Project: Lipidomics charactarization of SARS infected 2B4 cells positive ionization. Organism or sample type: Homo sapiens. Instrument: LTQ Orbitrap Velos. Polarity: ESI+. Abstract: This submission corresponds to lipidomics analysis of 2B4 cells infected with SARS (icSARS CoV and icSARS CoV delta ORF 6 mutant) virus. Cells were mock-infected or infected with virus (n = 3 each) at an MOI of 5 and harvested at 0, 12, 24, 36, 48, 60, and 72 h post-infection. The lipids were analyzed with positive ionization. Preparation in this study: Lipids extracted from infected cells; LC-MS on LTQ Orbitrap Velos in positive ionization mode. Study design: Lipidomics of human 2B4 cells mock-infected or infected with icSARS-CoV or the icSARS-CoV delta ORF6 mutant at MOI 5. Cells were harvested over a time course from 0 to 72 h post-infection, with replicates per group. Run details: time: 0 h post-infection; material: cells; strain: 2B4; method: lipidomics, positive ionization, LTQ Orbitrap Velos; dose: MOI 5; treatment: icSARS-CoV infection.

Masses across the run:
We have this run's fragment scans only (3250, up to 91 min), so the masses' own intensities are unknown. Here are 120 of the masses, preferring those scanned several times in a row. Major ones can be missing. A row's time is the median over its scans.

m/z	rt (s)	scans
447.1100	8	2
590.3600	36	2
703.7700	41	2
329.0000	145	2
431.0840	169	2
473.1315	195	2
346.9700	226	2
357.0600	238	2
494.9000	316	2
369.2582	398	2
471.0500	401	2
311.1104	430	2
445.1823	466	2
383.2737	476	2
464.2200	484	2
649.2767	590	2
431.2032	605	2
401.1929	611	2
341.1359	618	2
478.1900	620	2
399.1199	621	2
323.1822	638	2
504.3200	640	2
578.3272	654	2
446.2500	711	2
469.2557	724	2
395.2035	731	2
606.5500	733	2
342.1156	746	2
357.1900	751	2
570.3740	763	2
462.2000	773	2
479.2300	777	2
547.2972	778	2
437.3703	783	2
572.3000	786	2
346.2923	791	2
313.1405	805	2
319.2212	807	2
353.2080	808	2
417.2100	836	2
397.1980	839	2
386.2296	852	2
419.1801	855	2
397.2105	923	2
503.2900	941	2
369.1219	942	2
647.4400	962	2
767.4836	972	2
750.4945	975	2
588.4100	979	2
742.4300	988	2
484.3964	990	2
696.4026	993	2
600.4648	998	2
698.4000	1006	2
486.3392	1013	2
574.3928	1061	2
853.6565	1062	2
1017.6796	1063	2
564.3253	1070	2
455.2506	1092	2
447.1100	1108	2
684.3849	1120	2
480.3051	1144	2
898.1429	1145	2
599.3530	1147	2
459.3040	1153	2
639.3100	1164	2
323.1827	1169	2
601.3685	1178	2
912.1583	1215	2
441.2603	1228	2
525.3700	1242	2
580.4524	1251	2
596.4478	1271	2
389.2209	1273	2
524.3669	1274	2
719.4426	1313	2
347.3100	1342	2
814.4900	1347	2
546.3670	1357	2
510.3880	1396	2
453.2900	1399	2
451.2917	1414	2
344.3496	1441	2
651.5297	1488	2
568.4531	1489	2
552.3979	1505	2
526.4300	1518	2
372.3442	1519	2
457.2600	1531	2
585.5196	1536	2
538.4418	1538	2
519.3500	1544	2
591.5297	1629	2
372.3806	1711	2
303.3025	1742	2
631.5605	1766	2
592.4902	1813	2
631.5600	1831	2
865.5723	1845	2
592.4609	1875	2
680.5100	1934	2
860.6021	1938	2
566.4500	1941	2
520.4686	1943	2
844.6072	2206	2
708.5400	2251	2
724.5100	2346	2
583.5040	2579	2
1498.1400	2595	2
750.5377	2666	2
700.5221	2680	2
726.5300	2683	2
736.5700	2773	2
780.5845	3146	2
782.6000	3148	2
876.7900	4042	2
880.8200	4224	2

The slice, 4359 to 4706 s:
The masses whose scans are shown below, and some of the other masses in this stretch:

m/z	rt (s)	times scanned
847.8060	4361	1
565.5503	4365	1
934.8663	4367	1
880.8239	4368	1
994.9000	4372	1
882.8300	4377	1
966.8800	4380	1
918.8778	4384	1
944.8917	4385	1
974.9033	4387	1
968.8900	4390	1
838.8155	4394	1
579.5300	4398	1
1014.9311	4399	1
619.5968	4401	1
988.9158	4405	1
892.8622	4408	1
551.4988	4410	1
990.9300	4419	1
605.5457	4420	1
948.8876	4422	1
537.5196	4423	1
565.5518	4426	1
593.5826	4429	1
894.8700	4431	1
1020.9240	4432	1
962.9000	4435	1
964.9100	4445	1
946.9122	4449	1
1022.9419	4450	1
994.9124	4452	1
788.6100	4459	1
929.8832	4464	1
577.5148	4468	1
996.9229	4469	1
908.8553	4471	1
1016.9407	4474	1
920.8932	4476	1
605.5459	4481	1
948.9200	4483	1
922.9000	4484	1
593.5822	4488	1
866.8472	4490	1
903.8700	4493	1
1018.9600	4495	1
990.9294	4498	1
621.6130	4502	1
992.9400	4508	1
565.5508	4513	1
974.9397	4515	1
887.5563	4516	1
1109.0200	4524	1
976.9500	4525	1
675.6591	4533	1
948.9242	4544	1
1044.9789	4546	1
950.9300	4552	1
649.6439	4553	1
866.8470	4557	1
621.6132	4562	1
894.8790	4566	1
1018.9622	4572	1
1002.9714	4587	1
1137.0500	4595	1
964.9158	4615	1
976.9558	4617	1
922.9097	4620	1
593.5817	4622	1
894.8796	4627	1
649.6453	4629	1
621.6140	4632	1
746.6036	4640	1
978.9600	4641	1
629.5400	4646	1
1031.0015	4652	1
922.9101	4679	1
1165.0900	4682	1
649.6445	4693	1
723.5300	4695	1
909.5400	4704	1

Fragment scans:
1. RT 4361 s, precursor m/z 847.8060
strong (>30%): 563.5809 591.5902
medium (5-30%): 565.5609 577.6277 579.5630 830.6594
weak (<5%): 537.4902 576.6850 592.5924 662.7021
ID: Tentative composition C55H107O5+. This scan alone may not settle the call.

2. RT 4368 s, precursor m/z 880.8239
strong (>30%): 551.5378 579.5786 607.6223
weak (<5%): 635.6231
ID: Ion formula C55H110NO6+; adduct and structure open. Class: Glycerolipids. This scan alone may not settle the call.
Fragment ions: 551.5378 C36H71O3+

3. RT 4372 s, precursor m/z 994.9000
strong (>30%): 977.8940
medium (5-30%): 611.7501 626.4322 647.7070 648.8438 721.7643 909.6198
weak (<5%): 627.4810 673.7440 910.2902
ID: Tentative composition C65H118NO5+. The selected precursor is its M+2 isotope peak.

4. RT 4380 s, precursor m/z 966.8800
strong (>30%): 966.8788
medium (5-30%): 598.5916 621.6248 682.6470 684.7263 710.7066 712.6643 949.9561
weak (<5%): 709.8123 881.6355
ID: Tentative composition C61H117NNaO5+. Another ion of the same compound would help confirm this.
Fragment ions: 598.5916 C41H76NO+ | 682.6470 C46H84NO2+ | 710.7066 C47H93NNaO+ | 966.8788 C61H117NNaO5+ precursor

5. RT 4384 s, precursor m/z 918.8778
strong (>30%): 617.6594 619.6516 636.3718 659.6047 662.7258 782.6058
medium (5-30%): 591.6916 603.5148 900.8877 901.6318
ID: Tentative composition C59H116NO5+. This scan alone may not settle the call.

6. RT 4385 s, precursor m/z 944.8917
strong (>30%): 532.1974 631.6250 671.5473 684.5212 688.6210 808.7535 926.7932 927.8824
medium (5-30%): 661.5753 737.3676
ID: Tentative composition C61H118NO5+. This scan alone may not settle the call.

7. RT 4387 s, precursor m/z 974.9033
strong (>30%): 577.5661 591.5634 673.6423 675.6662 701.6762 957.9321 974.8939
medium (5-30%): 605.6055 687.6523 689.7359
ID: Tentative composition C62H120NO6+.

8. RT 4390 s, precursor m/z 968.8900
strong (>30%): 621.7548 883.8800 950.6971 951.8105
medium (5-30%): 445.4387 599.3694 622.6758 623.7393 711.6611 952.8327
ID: Tentative composition C63H118NO5+. This scan alone may not settle the call.

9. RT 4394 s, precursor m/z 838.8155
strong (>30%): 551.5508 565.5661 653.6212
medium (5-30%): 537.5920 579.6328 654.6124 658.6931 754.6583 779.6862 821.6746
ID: Tentative composition C53H108NO5+. This scan alone may not settle the call.

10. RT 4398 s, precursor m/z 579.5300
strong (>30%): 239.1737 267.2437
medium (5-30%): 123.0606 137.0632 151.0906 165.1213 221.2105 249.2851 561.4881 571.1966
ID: Ion formula C37H71O4+; adduct and structure open. This scan alone may not settle the call.

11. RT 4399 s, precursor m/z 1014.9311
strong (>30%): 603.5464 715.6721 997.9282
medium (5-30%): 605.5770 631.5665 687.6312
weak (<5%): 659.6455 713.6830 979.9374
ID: Tentative composition C65H124NO6+. This scan alone may not settle the call.

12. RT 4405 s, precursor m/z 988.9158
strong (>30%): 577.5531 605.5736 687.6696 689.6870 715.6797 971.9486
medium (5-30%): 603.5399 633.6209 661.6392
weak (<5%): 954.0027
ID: Tentative composition C63H122NO6+. This scan alone may not settle the call.

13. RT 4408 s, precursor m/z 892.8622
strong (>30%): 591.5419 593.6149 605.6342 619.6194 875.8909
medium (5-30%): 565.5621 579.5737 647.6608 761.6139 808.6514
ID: Tentative composition C57H114NO5+.

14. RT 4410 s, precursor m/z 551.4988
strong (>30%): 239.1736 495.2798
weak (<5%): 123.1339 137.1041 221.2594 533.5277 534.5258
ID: Tentative composition C35H67O4+. This scan alone may not settle the call.

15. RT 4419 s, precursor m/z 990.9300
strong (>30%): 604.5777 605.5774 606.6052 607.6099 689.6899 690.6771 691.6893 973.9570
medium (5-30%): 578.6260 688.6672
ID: Tentative composition C63H124NO6+. This scan alone may not settle the call.

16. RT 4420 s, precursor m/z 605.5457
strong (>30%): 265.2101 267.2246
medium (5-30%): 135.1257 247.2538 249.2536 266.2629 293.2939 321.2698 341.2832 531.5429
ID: Ion formula C39H73O4+; adduct and structure open. This scan alone may not settle the call.

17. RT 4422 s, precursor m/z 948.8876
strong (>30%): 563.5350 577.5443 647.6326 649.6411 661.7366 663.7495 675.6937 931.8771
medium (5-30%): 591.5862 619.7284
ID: Tentative composition C60H118NO6+.

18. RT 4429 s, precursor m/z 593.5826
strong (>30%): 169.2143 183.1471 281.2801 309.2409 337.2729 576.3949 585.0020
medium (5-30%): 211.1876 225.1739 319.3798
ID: Tentative composition C39H77O3+. This scan alone may not settle the call. Much of the strong signal is not assigned to this ion.

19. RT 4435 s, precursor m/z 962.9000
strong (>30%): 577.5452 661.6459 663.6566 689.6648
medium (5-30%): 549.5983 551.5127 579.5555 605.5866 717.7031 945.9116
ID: Tentative composition C61H120NO6+. This scan alone may not settle the call.

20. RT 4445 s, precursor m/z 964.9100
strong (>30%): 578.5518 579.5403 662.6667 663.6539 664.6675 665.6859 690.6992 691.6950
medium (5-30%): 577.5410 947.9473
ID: Tentative composition C61H120NO6+. The selected precursor is its M+2 isotope peak.

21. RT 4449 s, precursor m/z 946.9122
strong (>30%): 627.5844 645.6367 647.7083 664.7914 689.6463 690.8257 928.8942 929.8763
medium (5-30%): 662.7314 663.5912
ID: Tentative composition C61H120NO5+. This scan alone may not settle the call.

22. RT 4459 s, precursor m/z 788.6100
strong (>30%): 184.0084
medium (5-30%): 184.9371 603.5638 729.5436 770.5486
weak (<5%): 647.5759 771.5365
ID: Tentative composition C44H87NO8P+. This scan alone may not settle the call.

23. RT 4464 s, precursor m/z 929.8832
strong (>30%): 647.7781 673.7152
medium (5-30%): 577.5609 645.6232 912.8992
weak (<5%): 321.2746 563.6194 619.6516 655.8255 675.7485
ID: Tentative composition C61H117O5+.
Fragment ions: 673.7152 C47H93O+

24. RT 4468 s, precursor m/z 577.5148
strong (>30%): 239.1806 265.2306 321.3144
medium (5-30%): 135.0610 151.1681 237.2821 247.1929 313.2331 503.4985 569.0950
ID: Ion formula C37H69O4+; adduct and structure open. This scan alone may not settle the call.

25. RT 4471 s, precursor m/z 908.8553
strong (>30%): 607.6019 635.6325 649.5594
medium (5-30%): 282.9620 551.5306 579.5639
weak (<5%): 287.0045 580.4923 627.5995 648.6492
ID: Ion formula C57H114NO6+; adduct and structure open. This scan alone may not settle the call.

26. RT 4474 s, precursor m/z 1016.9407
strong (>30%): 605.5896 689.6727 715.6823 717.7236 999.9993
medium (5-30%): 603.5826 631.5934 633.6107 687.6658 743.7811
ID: Tentative composition C65H124NO6+. The selected precursor is its M+2 isotope peak.

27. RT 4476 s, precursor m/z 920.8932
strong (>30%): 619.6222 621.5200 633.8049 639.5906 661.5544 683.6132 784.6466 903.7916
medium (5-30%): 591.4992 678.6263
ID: Tentative composition C59H118NO5+. This scan alone may not settle the call. Much of the strong signal is not assigned to this ion.

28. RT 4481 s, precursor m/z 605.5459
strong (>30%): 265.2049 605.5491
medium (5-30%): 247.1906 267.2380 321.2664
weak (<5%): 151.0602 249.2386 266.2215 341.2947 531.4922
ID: Tentative composition C39H73O4+. This scan alone may not settle the call.

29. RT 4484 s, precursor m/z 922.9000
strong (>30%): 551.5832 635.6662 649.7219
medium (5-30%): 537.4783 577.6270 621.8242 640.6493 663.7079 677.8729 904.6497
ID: Tentative composition C59H118NO5+. The selected precursor is its M+2 isotope peak.

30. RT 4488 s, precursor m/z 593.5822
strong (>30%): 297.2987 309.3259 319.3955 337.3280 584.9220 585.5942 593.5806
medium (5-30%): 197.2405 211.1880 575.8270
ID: Tentative composition C39H77O3+. This scan alone may not settle the call. Much of the strong signal is not assigned to this ion.

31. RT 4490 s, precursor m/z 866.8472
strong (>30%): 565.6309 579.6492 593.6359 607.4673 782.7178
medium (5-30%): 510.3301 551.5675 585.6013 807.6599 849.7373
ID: Tentative composition C55H112NO5+. This scan alone may not settle the call.

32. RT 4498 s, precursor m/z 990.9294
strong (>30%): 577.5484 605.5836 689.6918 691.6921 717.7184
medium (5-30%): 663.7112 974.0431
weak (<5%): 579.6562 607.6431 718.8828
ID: Tentative composition C63H124NO6+.
Fragment ions: 577.5484 C38H73O3+ | 605.5836 C40H77O3+ | 691.6921 C46H91O3+

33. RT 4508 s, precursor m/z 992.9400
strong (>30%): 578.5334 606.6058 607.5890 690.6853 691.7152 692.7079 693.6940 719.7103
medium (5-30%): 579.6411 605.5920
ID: Tentative composition C63H124NO6+. The selected precursor is its M+2 isotope peak.

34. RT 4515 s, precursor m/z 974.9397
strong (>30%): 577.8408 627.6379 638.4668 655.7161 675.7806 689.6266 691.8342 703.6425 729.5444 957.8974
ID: Tentative composition C63H124NO5+. This scan alone may not settle the call.

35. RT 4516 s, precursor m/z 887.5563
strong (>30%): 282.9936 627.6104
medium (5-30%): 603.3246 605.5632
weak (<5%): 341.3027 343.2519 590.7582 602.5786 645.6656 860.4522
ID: Tentative composition C47H84O13P+. This scan alone may not settle the call.

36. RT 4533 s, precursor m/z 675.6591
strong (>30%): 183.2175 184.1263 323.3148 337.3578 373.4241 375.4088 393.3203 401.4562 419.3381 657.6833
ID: Tentative composition C45H87O3+. This scan alone may not settle the call. Much of the strong signal is not assigned to this ion.

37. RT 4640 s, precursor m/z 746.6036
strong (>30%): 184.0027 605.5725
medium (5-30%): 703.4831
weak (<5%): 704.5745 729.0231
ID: Candidate ion formulas, none certain: C49H80NO4+ 0.41. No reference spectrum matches.

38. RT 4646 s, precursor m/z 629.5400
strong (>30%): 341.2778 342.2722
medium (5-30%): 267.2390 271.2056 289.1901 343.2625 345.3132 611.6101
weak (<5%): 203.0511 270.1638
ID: Tentative composition C41H71O4+. The selected precursor is its M+2 isotope peak.

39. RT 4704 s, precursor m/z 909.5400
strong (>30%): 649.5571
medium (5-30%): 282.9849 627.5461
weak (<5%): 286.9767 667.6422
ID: Likely the lipid PI 38:4 (C47H83O13P, [M+Na]+). Another ion of the same compound would help confirm this.
Fragment ions: 649.5571 C37H77O8+

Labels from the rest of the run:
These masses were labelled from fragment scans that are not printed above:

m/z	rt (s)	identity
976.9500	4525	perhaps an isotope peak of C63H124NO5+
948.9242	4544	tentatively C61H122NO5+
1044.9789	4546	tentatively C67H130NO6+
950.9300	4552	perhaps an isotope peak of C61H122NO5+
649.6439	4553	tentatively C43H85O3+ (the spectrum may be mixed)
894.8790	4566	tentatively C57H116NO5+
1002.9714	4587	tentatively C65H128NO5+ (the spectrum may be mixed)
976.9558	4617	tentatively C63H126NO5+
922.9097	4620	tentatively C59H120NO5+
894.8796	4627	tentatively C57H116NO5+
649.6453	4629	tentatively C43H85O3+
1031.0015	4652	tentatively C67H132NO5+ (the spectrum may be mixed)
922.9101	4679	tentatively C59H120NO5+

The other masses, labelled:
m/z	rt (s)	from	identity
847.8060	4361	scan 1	tentatively C55H107O5+
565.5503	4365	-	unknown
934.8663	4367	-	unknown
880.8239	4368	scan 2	probably C55H110NO6+
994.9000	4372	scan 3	perhaps an isotope peak of C65H118NO5+
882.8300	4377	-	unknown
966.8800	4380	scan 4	tentatively C61H117NNaO5+
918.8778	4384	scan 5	tentatively C59H116NO5+
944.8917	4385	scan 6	tentatively C61H118NO5+
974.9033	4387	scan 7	tentatively C62H120NO6+
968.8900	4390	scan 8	tentatively C63H118NO5+
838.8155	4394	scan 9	tentatively C53H108NO5+
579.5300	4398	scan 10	probably C37H71O4+
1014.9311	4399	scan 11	tentatively C65H124NO6+
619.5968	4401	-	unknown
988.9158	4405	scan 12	tentatively C63H122NO6+
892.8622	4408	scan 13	tentatively C57H114NO5+
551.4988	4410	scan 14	tentatively C35H67O4+
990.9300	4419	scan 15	tentatively C63H124NO6+
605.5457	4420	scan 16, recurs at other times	probably C39H73O4+ (perhaps background, or a peak's tail)
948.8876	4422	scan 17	tentatively C60H118NO6+
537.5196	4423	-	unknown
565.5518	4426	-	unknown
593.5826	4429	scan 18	tentatively C39H77O3+ (the spectrum may be mixed)
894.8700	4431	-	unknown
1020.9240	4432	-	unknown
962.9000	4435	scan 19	tentatively C61H120NO6+
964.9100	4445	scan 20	perhaps an isotope peak of C61H120NO6+
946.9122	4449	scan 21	tentatively C61H120NO5+
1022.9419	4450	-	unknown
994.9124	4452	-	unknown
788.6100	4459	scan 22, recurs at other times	tentatively C44H87NO8P+ (perhaps background, or a peak's tail)
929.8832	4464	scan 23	tentatively C61H117O5+
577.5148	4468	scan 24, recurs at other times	probably C37H69O4+ (perhaps background, or a peak's tail)
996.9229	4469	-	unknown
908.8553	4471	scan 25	probably C57H114NO6+
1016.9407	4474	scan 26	perhaps an isotope peak of C65H124NO6+
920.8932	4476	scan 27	tentatively C59H118NO5+ (the spectrum may be mixed)
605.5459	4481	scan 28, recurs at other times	tentatively C39H73O4+ (perhaps background, or a peak's tail)
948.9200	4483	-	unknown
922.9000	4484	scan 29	perhaps an isotope peak of C59H118NO5+
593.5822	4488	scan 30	tentatively C39H77O3+ (the spectrum may be mixed)
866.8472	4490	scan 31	tentatively C55H112NO5+
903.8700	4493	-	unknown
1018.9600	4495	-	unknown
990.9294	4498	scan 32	tentatively C63H124NO6+
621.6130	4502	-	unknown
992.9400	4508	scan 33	perhaps an isotope peak of C63H124NO6+
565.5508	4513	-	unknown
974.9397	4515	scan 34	tentatively C63H124NO5+
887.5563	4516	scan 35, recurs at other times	tentatively C47H84O13P+ (perhaps background, or a peak's tail)
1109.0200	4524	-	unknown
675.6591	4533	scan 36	tentatively C45H87O3+ (the spectrum may be mixed)
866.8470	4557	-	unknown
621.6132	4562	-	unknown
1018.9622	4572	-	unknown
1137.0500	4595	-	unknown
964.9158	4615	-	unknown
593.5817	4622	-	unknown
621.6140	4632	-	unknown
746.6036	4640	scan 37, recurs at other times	unknown (perhaps background, or a peak's tail)
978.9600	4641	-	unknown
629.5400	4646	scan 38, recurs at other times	perhaps an isotope peak of C41H71O4+ (perhaps background, or a peak's tail)
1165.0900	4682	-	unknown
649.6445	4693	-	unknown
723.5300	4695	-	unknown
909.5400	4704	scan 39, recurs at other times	likely PI 38:4, C47H83O13P [M+Na]+ (perhaps background, or a peak's tail)